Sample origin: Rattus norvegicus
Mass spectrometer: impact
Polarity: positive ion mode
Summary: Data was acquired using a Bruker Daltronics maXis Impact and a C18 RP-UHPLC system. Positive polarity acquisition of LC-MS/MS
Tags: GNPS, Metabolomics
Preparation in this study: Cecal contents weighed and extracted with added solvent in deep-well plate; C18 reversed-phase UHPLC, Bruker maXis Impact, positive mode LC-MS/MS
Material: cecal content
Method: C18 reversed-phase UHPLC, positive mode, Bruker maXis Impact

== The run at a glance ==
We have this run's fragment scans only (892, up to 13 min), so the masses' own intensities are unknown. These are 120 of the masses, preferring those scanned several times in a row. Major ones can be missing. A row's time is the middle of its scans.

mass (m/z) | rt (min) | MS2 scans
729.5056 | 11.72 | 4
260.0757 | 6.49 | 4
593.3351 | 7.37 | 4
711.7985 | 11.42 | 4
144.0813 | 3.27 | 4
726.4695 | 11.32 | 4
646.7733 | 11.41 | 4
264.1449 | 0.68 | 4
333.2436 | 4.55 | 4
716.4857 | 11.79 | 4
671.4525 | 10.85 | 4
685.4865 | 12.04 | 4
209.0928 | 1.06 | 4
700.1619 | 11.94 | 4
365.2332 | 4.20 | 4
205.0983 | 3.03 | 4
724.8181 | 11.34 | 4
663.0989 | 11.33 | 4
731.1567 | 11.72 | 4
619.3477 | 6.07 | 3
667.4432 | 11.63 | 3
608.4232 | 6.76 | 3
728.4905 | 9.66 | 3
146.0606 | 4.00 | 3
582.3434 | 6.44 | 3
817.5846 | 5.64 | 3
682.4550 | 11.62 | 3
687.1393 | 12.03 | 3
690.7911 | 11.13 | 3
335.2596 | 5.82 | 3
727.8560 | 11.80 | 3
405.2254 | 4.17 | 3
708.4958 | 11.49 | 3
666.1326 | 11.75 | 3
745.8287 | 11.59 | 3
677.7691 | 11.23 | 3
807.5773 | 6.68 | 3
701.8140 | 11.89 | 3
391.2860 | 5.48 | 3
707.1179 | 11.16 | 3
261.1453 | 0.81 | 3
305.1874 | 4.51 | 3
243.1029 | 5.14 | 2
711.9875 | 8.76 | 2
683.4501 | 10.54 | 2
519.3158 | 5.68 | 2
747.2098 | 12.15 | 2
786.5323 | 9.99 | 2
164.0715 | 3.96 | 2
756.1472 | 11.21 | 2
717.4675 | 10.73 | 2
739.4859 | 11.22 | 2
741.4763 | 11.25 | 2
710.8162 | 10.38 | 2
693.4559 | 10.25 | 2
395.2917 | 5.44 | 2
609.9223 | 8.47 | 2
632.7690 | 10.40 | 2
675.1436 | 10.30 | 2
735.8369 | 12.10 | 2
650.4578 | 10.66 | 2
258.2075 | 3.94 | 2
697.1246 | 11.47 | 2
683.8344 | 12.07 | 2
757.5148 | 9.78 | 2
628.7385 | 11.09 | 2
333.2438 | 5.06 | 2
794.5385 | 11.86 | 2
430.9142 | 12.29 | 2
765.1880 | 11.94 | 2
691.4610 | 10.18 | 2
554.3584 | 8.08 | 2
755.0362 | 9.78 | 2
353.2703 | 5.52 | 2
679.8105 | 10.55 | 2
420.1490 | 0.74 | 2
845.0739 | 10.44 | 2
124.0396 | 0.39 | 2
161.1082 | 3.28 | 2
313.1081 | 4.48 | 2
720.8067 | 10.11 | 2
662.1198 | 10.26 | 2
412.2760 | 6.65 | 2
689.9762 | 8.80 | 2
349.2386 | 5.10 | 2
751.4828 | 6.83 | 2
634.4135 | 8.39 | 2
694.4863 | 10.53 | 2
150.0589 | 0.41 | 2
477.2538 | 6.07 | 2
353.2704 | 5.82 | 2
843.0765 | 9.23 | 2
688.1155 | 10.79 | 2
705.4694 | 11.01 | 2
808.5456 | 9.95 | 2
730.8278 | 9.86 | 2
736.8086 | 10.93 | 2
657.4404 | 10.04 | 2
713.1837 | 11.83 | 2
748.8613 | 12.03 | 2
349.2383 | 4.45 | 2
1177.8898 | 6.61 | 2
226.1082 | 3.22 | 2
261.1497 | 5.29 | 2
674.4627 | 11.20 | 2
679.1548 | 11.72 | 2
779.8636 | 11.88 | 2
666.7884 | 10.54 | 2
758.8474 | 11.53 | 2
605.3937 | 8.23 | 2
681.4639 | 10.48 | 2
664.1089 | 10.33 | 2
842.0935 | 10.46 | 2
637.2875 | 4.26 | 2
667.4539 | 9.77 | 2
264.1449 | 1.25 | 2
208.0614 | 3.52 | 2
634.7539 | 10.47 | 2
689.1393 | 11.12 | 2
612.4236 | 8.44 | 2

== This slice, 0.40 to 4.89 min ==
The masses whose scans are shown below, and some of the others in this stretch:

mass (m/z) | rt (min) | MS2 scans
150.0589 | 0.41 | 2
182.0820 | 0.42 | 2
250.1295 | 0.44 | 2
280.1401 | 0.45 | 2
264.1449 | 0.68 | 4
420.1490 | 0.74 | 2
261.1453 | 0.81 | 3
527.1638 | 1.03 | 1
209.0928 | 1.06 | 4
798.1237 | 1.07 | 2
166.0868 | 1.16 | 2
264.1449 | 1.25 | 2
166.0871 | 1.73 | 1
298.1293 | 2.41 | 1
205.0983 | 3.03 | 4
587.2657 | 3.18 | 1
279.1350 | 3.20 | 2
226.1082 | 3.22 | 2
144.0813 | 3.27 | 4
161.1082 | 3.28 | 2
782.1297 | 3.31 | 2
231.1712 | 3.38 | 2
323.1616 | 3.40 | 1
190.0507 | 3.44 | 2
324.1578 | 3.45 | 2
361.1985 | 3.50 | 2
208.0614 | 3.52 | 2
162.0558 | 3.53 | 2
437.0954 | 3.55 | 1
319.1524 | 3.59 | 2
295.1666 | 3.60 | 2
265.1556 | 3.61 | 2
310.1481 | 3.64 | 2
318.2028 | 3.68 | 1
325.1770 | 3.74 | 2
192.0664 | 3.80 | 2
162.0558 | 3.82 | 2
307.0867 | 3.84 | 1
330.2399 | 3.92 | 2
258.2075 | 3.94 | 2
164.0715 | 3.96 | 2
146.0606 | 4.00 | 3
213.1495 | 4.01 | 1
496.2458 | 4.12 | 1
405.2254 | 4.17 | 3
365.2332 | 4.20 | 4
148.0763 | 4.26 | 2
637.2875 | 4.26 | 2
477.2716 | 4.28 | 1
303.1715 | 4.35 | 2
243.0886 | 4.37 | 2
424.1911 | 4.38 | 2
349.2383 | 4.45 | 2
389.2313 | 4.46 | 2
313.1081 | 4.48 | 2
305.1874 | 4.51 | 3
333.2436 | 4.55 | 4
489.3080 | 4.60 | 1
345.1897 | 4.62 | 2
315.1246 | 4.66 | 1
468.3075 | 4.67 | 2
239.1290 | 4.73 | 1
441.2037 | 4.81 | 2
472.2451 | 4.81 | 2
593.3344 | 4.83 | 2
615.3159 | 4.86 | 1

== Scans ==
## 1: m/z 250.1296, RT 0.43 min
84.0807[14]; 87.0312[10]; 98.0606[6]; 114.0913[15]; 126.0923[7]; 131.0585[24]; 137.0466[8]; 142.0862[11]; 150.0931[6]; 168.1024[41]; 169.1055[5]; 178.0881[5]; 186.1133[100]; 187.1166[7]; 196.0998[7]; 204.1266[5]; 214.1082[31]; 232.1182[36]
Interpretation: C10H20NO6+; most likely C10H19NO6 as [M+H]+. No structure assigned. Confidence 0.96.
Ranked candidates for C10H19NO6 [M+H]+: CC(C)C(NCC(=O)C(O)C(O)CO)C(=O)O (0.30); O=C(O)CCCCNCC1(O)OCC(O)C1O (0.08); something else (0.62)
Peak assignments: 84.0807 = C5H10N+; 98.0606 = C5H8NO+; 114.0913 = C6H12NO+; 126.0923 = C7H12NO+; 142.0862 = C7H12NO2+; 168.1024 = C9H14NO2+; 186.1133 = C9H16NO3+ (loss of CH2O2 + H2O); 214.1082 = C10H16NO4+ (loss of 2 H2O); 232.1182 = C10H18NO5+ (loss of H2O)

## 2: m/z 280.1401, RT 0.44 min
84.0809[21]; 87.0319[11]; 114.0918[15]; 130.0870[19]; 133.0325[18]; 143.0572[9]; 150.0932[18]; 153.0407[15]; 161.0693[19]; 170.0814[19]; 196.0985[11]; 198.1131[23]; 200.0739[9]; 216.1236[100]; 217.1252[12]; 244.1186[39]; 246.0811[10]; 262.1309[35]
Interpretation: C11H22NO7+; most likely C11H21NO7 as [M+H]+. No structure assigned. Confidence 0.95. Class: Carboxylic acids and derivatives.
Ranked candidates for C11H21NO7 [M+H]+: CC(C)C(NCC(=O)C(O)C(O)C(O)CO)C(=O)O (0.22); N-(1-Deoxy-1-fructosyl)valine, CC(C)C(NCC1(O)OC(CO)C(O)C1O)C(=O)O (0.20); N-(1-deoxy-fructopyranos-1-yl)-valine betaine, CC(C)C(NCC1(O)OCC(O)C(O)C1O)C(=O)O (0.19); CC(C)C(NC(C=O)C(O)C(O)C(O)CO)C(=O)O (0.08); something else (0.31)
Peak assignments: 84.0809 = C5H10N+; 114.0918 = C6H12NO+; 130.0870 = C6H12NO2+; 170.0814 = C8H12NO3+; 198.1131 = C10H16NO3+; 216.1236 = C10H18NO4+ (loss of CH2O2 + H2O); 244.1186 = C11H18NO5+ (loss of 2 H2O)

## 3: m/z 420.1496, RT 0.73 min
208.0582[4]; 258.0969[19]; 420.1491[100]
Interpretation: Best ion formula, uncertain: C15H27NNaO11+. A better scan would help confirm this. Confidence 0.71.
Peak assignments: 208.0582 = C8H11NNaO4+; 258.0969 = C11H16NO6+; 420.1491 = C15H27NNaO11+ precursor

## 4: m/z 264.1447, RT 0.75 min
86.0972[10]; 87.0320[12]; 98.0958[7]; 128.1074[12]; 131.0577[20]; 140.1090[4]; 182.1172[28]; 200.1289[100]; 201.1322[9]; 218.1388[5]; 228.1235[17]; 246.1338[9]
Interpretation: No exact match. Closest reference: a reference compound, CC(C)(C)C(N)C(=O)OCC(=O)C(O)C(O)C(O)CO ([M+H]+ 294.1547), shifted by -30.0106 (-CH2O). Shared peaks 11, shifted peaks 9. That gives C11H21NO6 ([M+H]+). The link is tentative.
Peak assignments: 86.0972 = C5H12N+; 98.0958 = C6H12N+; 128.1074 = C7H14NO+; 182.1172 = C10H16NO2+; 200.1289 = C10H18NO3+ (loss of CH2O2 + H2O); 218.1388 = C10H20NO4+ (loss of CH2O2); 228.1235 = C11H18NO4+ (loss of 2 H2O); 246.1338 = C11H20NO5+ (loss of H2O)

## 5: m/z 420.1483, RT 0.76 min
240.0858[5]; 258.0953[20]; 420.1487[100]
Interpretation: Best ion formula, uncertain: C15H27NNaO11+. Confidence 0.73.
Peak assignments: 240.0858 = C9H15NNaO5+; 258.0953 = C9H17NNaO6+; 420.1487 = C15H27NNaO11+ precursor

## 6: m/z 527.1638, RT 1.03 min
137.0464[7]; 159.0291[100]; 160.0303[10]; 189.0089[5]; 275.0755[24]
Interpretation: Composition C20H24N8NaO8+; not identified further. Confidence 0.94.
Peak assignments: 137.0464 = C5H5N4O+; 159.0291 = C6H7O5+

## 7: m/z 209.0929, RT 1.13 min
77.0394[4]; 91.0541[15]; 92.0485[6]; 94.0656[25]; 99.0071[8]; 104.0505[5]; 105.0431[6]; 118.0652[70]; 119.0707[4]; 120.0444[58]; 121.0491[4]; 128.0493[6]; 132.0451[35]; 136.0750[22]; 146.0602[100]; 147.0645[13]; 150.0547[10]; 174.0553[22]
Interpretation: Neutral formula C10H12N2O3 ([M+H]+); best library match Kynurenine, SMILES Nc1ccccc1C(=O)CC(N)C(=O)O.
Peak assignments: 91.0541 = C7H7+; 94.0656 = C6H8N+ (*c1ccccc1N); 99.0071 = C4H3O3+; 104.0505 = C7H6N+; 118.0652 = C8H8N+ (loss of C2H5NO3); 120.0444 = C7H6NO+ (*C(=O)c1ccccc1N); 128.0493 = C9H6N+; 132.0451 = C8H6NO+ (loss of C2H7NO2); 146.0602 = C9H8NO+ (loss of CH5NO2); 174.0553 = C10H8NO2+ (loss of H2O + NH3)

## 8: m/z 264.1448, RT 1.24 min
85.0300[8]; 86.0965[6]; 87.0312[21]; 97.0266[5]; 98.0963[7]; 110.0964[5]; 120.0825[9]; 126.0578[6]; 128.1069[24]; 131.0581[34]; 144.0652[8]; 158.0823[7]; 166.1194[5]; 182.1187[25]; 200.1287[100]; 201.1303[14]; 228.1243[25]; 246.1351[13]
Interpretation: C11H22NO6+; most likely C11H21NO6 as [M+H]+. No structure assigned. Confidence 0.97. Class: Carboxylic acids and derivatives.
Ranked candidates for C11H21NO6 [M+H]+: CC(C)CC(NCC(=O)C(O)C(O)CO)C(=O)O (0.19); CC(C)CC(NCC1(O)OCC(O)C1O)C(=O)O (in silico) (0.16); something else (0.65)
Peak assignments: 86.0965 = C5H12N+; 98.0963 = C6H12N+; 110.0964 = C7H12N+; 128.1069 = C7H14NO+; 144.0652 = C6H10NO3+; 158.0823 = C7H12NO3+; 182.1187 = C10H16NO2+; 200.1287 = C10H18NO3+ (loss of CH2O2 + H2O); 228.1243 = C11H18NO4+ (loss of 2 H2O); 246.1351 = C11H20NO5+ (loss of H2O)

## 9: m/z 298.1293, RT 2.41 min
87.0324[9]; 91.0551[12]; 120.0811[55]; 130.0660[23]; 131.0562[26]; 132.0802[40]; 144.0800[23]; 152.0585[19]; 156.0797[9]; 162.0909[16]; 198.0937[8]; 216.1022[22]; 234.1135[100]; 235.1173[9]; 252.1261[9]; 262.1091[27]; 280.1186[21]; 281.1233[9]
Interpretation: C14H20NO6+; most likely C14H19NO6 as [M+H]+. No structure assigned. Confidence 0.97.
Ranked candidates for C14H19NO6 [M+H]+: O=C(O)C(Cc1ccccc1)NCC1(O)OCC(O)C1O (0.28); O=CC(NC(Cc1ccccc1)C(=O)O)C(O)C(O)CO (in silico) (0.05); O=C(O)C(Cc1ccccc1)N=CC(O)C(O)C(O)CO (in silico) (0.03); something else (0.64)
Peak assignments: 91.0551 = C7H7+; 120.0811 = C8H10N+; 130.0660 = C9H8N+; 132.0802 = C9H10N+; 162.0909 = C10H12NO+; 216.1022 = C13H14NO2+; 234.1135 = C13H16NO3+ (loss of CH2O2 + H2O); 262.1091 = C14H16NO4+ (loss of 2 H2O); 280.1186 = C14H18NO5+ (loss of H2O)

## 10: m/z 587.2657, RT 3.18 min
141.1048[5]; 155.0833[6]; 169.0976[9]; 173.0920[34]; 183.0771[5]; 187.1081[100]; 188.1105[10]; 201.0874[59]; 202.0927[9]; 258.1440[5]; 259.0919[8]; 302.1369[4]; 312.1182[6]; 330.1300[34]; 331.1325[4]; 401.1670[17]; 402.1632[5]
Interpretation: Small ions: 173.0920 C7H13N2O3+, 169.0976 C8H13N2O2+.

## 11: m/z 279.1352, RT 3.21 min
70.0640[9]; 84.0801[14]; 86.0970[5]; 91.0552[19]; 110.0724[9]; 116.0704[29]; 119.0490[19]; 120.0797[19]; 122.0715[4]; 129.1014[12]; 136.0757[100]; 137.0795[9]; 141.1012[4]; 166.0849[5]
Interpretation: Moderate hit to tyrosyl-proline, NC(Cc1ccc(O)cc1)C(=O)N1CCCC1C(=O)O; C14H18N2O4 as [M+H]+. The formula is firmer than the structure.
Peak assignments: 84.0801 = C5H10N+; 86.0970 = C5H12N+; 91.0552 = C7H7+; 116.0704 = C5H10NO2+; 119.0490 = C8H7O+; 136.0757 = C8H10NO+

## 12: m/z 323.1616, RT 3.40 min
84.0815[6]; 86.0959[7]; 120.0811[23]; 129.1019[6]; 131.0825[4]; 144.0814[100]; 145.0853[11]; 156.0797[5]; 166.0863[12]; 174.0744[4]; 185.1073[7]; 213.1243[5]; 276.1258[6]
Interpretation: Best ion formula, uncertain: C16H23N2O5+. Confidence 0.57.
Peak assignments: 84.0815 = C5H10N+; 86.0959 = C5H12N+; 120.0811 = C8H10N+; 129.1019 = C6H13N2O+; 131.0825 = C5H11N2O2+; 144.0814 = C10H10N+; 166.0863 = C9H12NO2+; 185.1073 = C12H13N2+; 213.1243 = C10H17N2O3+

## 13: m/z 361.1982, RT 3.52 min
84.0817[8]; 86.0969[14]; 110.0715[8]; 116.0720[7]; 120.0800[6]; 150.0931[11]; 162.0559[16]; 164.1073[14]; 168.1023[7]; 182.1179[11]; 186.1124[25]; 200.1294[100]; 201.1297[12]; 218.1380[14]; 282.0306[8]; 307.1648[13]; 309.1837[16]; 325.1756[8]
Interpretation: Composition C16H29N2O7+; not identified further. Confidence 0.93.
Peak assignments: 84.0817 = C5H10N+; 86.0969 = C5H12N+; 162.0559 = C9H8NO2+; 164.1073 = C10H14NO+; 168.1023 = C9H14NO2+; 182.1179 = C10H16NO2+; 186.1124 = C9H16NO3+; 200.1294 = C10H18NO3+; 218.1380 = C10H20NO4+; 307.1648 = C16H23N2O4+ (loss of 3 H2O); 325.1756 = C16H25N2O5+ (loss of 2 H2O)

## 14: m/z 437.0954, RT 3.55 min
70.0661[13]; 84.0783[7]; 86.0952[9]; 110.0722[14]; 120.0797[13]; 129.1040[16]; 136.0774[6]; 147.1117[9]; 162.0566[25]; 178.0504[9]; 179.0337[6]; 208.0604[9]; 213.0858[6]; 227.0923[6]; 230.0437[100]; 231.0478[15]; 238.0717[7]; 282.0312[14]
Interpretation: C20H18N2NaO8+; most likely C10H9NO4 as [2M+Na]+. No structure assigned. This ion alone may not settle the call. Confidence 0.81.
Peak assignments: 70.0661 = C4H8N+; 178.0504 = C9H8NO3+; 179.0337 = C9H7O4+; 208.0604 = C10H10NO4+; 230.0437 = C10H9NNaO4+; 238.0717 = C11H12NO5+

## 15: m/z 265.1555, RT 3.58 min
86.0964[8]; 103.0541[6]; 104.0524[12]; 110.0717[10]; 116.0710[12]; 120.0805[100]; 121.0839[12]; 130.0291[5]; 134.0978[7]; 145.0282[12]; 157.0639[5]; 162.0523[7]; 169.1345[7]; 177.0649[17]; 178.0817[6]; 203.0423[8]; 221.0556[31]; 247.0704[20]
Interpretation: C14H21N2O3+; most likely C14H20N2O3 as [M+H]+. No structure assigned. Confidence 0.94.
Peak assignments: 86.0964 = C5H12N+; 103.0541 = C8H7+; 116.0710 = C5H10NO2+; 120.0805 = C8H10N+; 145.0282 = C9H5O2+; 169.1345 = C9H17N2O+ (loss of C5H4O2)

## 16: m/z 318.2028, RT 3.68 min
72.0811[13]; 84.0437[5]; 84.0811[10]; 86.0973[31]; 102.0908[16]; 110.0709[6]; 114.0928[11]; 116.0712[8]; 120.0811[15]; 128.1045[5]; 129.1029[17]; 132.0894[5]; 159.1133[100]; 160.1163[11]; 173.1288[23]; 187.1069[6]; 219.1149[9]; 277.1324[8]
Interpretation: C14H28N3O5+; most likely C14H27N3O5 as [M+H]+. No structure assigned. Confidence 0.96.
Ranked candidates for C14H27N3O5 [M+H]+: Ser-Val-Leu, CC(C)CC(NC(=O)C(NC(=O)C(N)CO)C(C)C)C(=O)O (0.14); Ser-Val-Ile, CCC(C)C(NC(=O)C(NC(=O)C(N)CO)C(C)C)C(=O)O (0.07); something else (0.79)
Peak assignments: 72.0811 = C4H10N+; 84.0437 = C4H6NO+; 84.0811 = C5H10N+; 86.0973 = C5H12N+; 102.0908 = C5H12NO+; 110.0709 = C5H8N3+; 116.0712 = C5H10NO2+; 120.0811 = C8H10N+; 129.1029 = C6H13N2O+; 159.1133 = C7H15N2O2+; 173.1288 = C8H17N2O2+

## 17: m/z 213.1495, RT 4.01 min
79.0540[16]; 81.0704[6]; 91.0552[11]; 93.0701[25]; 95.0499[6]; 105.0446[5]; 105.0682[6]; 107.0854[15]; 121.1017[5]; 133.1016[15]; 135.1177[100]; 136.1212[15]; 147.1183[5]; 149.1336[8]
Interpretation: C12H21O3+; most likely C12H20O3 as [M+H]+. No structure assigned. Confidence 0.93.
Ranked candidates for C12H20O3 [M+H]+: cucurbic acid, CCC=CCC1C(O)CCC1CC(=O)O (0.49); CCC=CCC1CCC(O)C1CC(=O)O (0.04); CCCCCC12OC(=O)CC1CCC2O (0.03); something else (0.44)
Peak assignments: 79.0540 = C6H7+; 81.0704 = C6H9+; 91.0552 = C7H7+; 93.0701 = C7H9+; 95.0499 = C6H7O+; 107.0854 = C8H11+; 121.1017 = C9H13+ (loss of C3H8O3); 133.1016 = C10H13+; 135.1177 = C10H15+ (loss of C2H6O3); 149.1336 = C11H17+ (loss of CH2O2 + H2O)

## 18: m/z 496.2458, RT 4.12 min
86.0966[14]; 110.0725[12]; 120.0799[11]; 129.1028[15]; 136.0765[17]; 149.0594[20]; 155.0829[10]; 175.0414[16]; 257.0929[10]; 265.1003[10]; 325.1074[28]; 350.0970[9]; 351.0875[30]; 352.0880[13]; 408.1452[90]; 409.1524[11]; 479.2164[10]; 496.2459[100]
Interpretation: C27H34N3O6+; most likely C27H33N3O6 as [M+H]+. No structure assigned. Confidence 0.70.
Peak assignments: 86.0966 = C5H12N+; 129.1028 = C6H13N2O+; 136.0765 = C8H10NO+; 149.0594 = C9H9O2+; 257.0929 = C14H13N2O3+; 265.1003 = C21H13+; 325.1074 = C19H17O5+; 351.0875 = C20H15O6+; 408.1452 = C23H22NO6+ (loss of C4H12N2); 409.1524 = C23H23NO6+•; 479.2164 = C27H31N2O6+ (loss of NH3); 496.2459 = C27H34N3O6+ precursor

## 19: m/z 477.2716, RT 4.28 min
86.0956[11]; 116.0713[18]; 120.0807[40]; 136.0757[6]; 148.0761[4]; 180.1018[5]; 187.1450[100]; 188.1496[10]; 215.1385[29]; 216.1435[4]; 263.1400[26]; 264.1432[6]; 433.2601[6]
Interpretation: C24H37N4O6+; most likely C24H36N4O6 as [M+H]+. No structure assigned. Confidence 0.95.
Ranked candidates for C24H36N4O6 [M+H]+: CCC(C)C(NC(=O)C(N)C(C)O)C(=O)NC(Cc1ccccc1)C(=O)N1CCCC1C(=O)O (in silico) (0.13); CC(C)CC(NC(=O)C(N)C(C)O)C(=O)NC(Cc1ccccc1)C(=O)N1CCCC1C(=O)O (in silico) (0.08); something else (0.79)
Peak assignments: 86.0956 = C5H12N+; 116.0713 = C5H10NO2+; 120.0807 = C8H10N+; 136.0757 = C8H10NO+; 148.0761 = C9H10NO+; 180.1018 = C10H14NO2+; 187.1450 = C9H19N2O2+; 215.1385 = C10H19N2O3+; 263.1400 = C14H19N2O3+

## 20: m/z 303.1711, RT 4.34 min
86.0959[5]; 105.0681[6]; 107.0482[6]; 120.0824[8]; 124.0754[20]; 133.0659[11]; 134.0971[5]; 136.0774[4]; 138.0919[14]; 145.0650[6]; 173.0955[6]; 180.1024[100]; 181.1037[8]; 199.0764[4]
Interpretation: Best ion formula, uncertain: C17H23N2O3+. Confidence 0.53.
Peak assignments: 86.0959 = C5H12N+; 124.0754 = C7H10NO+; 133.0659 = C9H9O+; 134.0971 = C9H12N+; 138.0919 = C8H12NO+; 145.0650 = C10H9O+; 173.0955 = C12H13O+; 180.1024 = C10H14NO2+; 199.0764 = C13H11O2+

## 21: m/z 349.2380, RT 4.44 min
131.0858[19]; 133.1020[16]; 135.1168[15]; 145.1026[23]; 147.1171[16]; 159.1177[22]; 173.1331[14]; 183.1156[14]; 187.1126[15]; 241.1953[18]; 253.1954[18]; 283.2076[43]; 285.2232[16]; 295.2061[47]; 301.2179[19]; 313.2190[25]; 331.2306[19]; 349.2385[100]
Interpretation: Tentatively Alfadolone, CC12CC(=O)C3C(CCC4CC(O)CCC43C)C1CCC2C(=O)CO (C21H32O4, [M+H]+). Confidence 0.60.
Ranked candidates for C21H32O4 [M+H]+: Alfadolone, CC12CC(=O)C3C(CCC4CC(O)CCC43C)C1CCC2C(=O)CO (0.60); CC(=O)C1(O)CCC2C3CCC4CC(O)CCC4(C)C3C(=O)CC21C (0.07); CC12CCCCC1CCC1C2C2CC3(C(O)O2)C(C(=O)CO)CCC13 (0.05); CC12CCC(O)CC1CCC1C2C(=O)CC2(C)C1CCC(=O)C2(C)O (0.04); something else (0.24)
Peak assignments: 131.0858 = C10H11+; 133.1020 = C10H13+; 135.1168 = C10H15+; 147.1171 = C11H15+; 159.1177 = C12H15+; 173.1331 = C13H17+; 187.1126 = C13H15O+; 241.1953 = C18H25+; 253.1954 = C19H25+; 283.2076 = C20H27O+; 285.2232 = C20H29O+ (loss of CH2O2 + H2O); 295.2061 = C21H27O+ (loss of 3 H2O); 301.2179 = C20H29O2+ (loss of CH4O2); 349.2385 = C21H33O4+ precursor

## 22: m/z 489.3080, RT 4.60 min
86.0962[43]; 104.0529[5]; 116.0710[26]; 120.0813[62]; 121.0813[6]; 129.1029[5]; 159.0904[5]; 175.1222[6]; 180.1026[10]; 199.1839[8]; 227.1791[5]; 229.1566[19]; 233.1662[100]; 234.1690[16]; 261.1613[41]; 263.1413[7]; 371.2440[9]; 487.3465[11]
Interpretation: C26H41N4O5+; most likely C26H40N4O5 as [M+H]+. No structure assigned. Confidence 0.97.
Peak assignments: 86.0962 = C5H12N+; 116.0710 = C5H10NO2+; 120.0813 = C8H10N+; 129.1029 = C6H13N2O+; 180.1026 = C10H14NO2+; 227.1791 = C17H23+; 229.1566 = C14H19N3+•; 261.1613 = C15H21N2O2+; 371.2440 = C21H31N4O2+

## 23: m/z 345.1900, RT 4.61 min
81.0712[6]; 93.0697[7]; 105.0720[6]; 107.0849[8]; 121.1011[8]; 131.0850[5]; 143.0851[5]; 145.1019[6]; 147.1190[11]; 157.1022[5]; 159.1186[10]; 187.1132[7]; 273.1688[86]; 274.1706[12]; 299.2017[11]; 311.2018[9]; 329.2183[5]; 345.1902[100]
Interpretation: Losses from the precursor: H2S to 311.2018. Small ions: 157.1022 C12H13+, 145.1019 C11H13+, 143.0851 C11H11+, 131.0850 C10H11+, 121.1011 C9H13+, 107.0849 C8H11+, 93.0697 C7H9+.

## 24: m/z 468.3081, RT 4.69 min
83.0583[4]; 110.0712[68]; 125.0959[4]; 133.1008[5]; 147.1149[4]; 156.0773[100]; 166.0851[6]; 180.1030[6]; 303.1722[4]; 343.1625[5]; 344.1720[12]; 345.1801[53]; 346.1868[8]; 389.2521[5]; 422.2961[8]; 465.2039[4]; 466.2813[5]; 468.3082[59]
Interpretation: Best ion formula, uncertain: C24H42N3O6+. A better scan would help confirm this. Confidence 0.75.
Peak assignments: 110.0712 = C5H8N3+; 125.0959 = C8H13O+; 133.1008 = C10H13+; 156.0773 = C6H10N3O2+; 180.1030 = C10H14NO2+; 468.3082 = C24H42N3O6+ precursor

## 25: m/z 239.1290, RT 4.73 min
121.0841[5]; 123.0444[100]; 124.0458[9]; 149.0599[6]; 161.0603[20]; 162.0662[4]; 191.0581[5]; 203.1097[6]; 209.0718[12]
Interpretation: Best ion formula, uncertain: C13H19O4+. This spectrum alone may not be enough to confirm it. Confidence 0.80.
Peak assignments: 123.0444 = C7H7O2+; 149.0599 = C9H9O2+ (loss of C4H10O2); 161.0603 = C10H9O2+

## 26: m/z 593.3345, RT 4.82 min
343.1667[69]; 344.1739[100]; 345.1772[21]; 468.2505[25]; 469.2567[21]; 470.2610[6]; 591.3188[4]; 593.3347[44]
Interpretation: C33H45N4O6+; most likely C33H44N4O6 as [M+H]+. No structure assigned. Confidence 0.88.
Ranked candidates for C33H44N4O6 [M+H]+: CCC1=C(C)C(=O)NC1CC1=NC(=Cc2[nH]c(CC3NC(=O)C(CC)C3C)c(C)c2CCC(=O)O)C(CCC(=O)O)=C1C (in silico) (0.12); CCC=C(C)C(Cc1[nH]c(C=C2N=C(CC3NC(=O)C(C)=C3CC)C(C)=C2CCC(=O)O)c(CCC(=O)O)c1C)NC=O (0.04); something else (0.84)
Peak assignments: 343.1667 = C19H23N2O4+; 344.1739 = C19H24N2O4+•; 468.2505 = C26H34N3O5+; 469.2567 = C26H35N3O5+•; 593.3347 = C33H45N4O6+ precursor

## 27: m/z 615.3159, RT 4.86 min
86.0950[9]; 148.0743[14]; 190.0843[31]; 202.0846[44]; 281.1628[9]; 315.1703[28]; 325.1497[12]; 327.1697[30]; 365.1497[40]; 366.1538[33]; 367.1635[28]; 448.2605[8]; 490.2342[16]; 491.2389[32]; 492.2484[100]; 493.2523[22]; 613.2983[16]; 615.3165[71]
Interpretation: Elutes with scan 26, and the two masses fit one molecule, C33H44N4O6, as [M+H]+ there and [M+Na]+ here. Tentatively Urobilinogen, CCC1=C(C)C(Cc2[nH]c(Cc3[nH]c(CC4NC(=O)C(C)=C4CC)c(C)c3CCC(=O)O)c(CCC(=O)O)c2C)NC1=O (C33H44N4O6, [M+Na]+). Confidence 0.52. Class: Tetrapyrroles and derivatives.
Ranked candidates for C33H44N4O6 [M+Na]+: Urobilinogen, CCC1=C(C)C(Cc2[nH]c(Cc3[nH]c(CC4NC(=O)C(C)=C4CC)c(C)c3CCC(=O)O)c(CCC(=O)O)c2C)NC1=O (0.52); CCC1=C(C)C(Cc2[nH]c(Cc3[nH]c(CC4NC(=O)C(CC)=C4C)c(C)c3CCC(=O)O)c(CCC(=O)O)c2C)NC1=O (0.07); something else (0.41)
Peak assignments: 148.0743 = C7H11NNaO+; 190.0843 = C9H13NNaO2+; 202.0846 = C10H13NNaO2+; 315.1703 = C18H23N2O3+; 615.3165 = C33H44N4NaO6+ precursor

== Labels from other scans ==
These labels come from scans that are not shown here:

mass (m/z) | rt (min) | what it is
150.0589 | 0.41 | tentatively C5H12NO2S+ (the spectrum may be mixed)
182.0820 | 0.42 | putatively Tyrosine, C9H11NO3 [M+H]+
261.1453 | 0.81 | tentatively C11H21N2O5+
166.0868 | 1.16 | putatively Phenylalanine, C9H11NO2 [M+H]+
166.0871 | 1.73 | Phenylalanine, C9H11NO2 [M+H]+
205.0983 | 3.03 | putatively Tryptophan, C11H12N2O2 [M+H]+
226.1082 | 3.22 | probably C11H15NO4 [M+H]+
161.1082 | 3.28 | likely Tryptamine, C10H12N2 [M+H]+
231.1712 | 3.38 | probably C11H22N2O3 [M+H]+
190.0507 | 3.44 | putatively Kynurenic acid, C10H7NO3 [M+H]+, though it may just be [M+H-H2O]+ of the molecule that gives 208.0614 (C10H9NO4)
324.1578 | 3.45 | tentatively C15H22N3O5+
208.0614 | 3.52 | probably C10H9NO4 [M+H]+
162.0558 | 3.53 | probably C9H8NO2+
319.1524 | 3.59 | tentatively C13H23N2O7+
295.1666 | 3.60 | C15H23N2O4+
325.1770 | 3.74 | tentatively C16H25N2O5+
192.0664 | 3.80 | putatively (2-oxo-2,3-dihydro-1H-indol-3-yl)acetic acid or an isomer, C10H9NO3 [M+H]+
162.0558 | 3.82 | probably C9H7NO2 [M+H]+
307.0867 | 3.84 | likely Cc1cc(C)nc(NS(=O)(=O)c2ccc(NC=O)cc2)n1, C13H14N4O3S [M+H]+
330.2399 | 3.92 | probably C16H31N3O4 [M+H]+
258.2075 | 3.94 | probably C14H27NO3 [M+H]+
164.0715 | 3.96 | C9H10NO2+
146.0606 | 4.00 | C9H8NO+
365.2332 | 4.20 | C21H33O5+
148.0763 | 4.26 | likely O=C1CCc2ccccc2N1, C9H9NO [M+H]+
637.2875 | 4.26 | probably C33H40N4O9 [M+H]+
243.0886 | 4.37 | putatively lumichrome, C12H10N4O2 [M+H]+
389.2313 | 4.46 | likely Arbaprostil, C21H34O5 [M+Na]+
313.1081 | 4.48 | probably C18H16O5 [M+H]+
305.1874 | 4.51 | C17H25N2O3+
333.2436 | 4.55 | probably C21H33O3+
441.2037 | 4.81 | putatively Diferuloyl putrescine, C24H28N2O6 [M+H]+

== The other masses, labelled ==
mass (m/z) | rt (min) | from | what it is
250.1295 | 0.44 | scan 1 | probably C10H19NO6 [M+H]+
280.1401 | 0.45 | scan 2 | probably C11H21NO7 [M+H]+
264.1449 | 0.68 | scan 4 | probably C11H21NO6 [M+H]+
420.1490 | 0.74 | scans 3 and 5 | tentatively C15H27NNaO11+
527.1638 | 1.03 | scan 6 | C20H24N8NaO8+
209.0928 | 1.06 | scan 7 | putatively Kynurenine, C10H12N2O3 [M+H]+
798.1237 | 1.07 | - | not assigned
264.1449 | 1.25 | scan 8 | probably C11H21NO6 [M+H]+
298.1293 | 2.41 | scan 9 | probably C14H19NO6 [M+H]+
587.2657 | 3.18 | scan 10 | not assigned
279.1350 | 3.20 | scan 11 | tentatively tyrosyl-proline or an isomer, C14H18N2O4 [M+H]+
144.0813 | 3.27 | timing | probably [M+H-NH3]+ of the molecule that gives 161.1082 (likely Tryptamine)
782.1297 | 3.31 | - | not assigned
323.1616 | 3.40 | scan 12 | tentatively C16H23N2O5+
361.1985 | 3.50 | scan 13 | C16H29N2O7+
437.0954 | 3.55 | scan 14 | probably C10H9NO4 [2M+Na]+
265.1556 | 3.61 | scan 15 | probably C14H20N2O3 [M+H]+
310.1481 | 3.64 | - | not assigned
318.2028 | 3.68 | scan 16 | probably C14H27N3O5 [M+H]+
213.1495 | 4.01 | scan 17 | probably C12H20O3 [M+H]+
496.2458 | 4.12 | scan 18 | probably C27H33N3O6 [M+H]+
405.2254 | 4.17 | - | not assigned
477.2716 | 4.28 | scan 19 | probably C24H36N4O6 [M+H]+
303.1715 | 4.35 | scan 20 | tentatively C17H23N2O3+
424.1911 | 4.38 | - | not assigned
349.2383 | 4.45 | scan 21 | tentatively Alfadolone, C21H32O4 [M+H]+
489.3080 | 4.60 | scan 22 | probably C26H40N4O5 [M+H]+
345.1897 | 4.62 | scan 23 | not assigned
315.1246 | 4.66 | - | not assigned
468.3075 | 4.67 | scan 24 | tentatively C24H42N3O6+
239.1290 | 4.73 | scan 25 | tentatively C13H19O4+
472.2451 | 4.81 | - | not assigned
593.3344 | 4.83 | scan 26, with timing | probably [M+H]+ of the molecule that gives 615.3159 (tentatively Urobilinogen)
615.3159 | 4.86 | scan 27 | tentatively Urobilinogen, C33H44N4O6 [M+Na]+

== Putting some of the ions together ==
- At 3.28 min, 2 masses probably come from one molecule, likely Tryptamine (C10H12N2): 161.1082 [M+H]+ and 144.0813 [M+H-NH3]+.
- At 4.86 min, 2 masses probably come from one molecule, tentatively Urobilinogen (C33H44N4O6): 615.3159 [M+Na]+ and 593.3344 [M+H]+.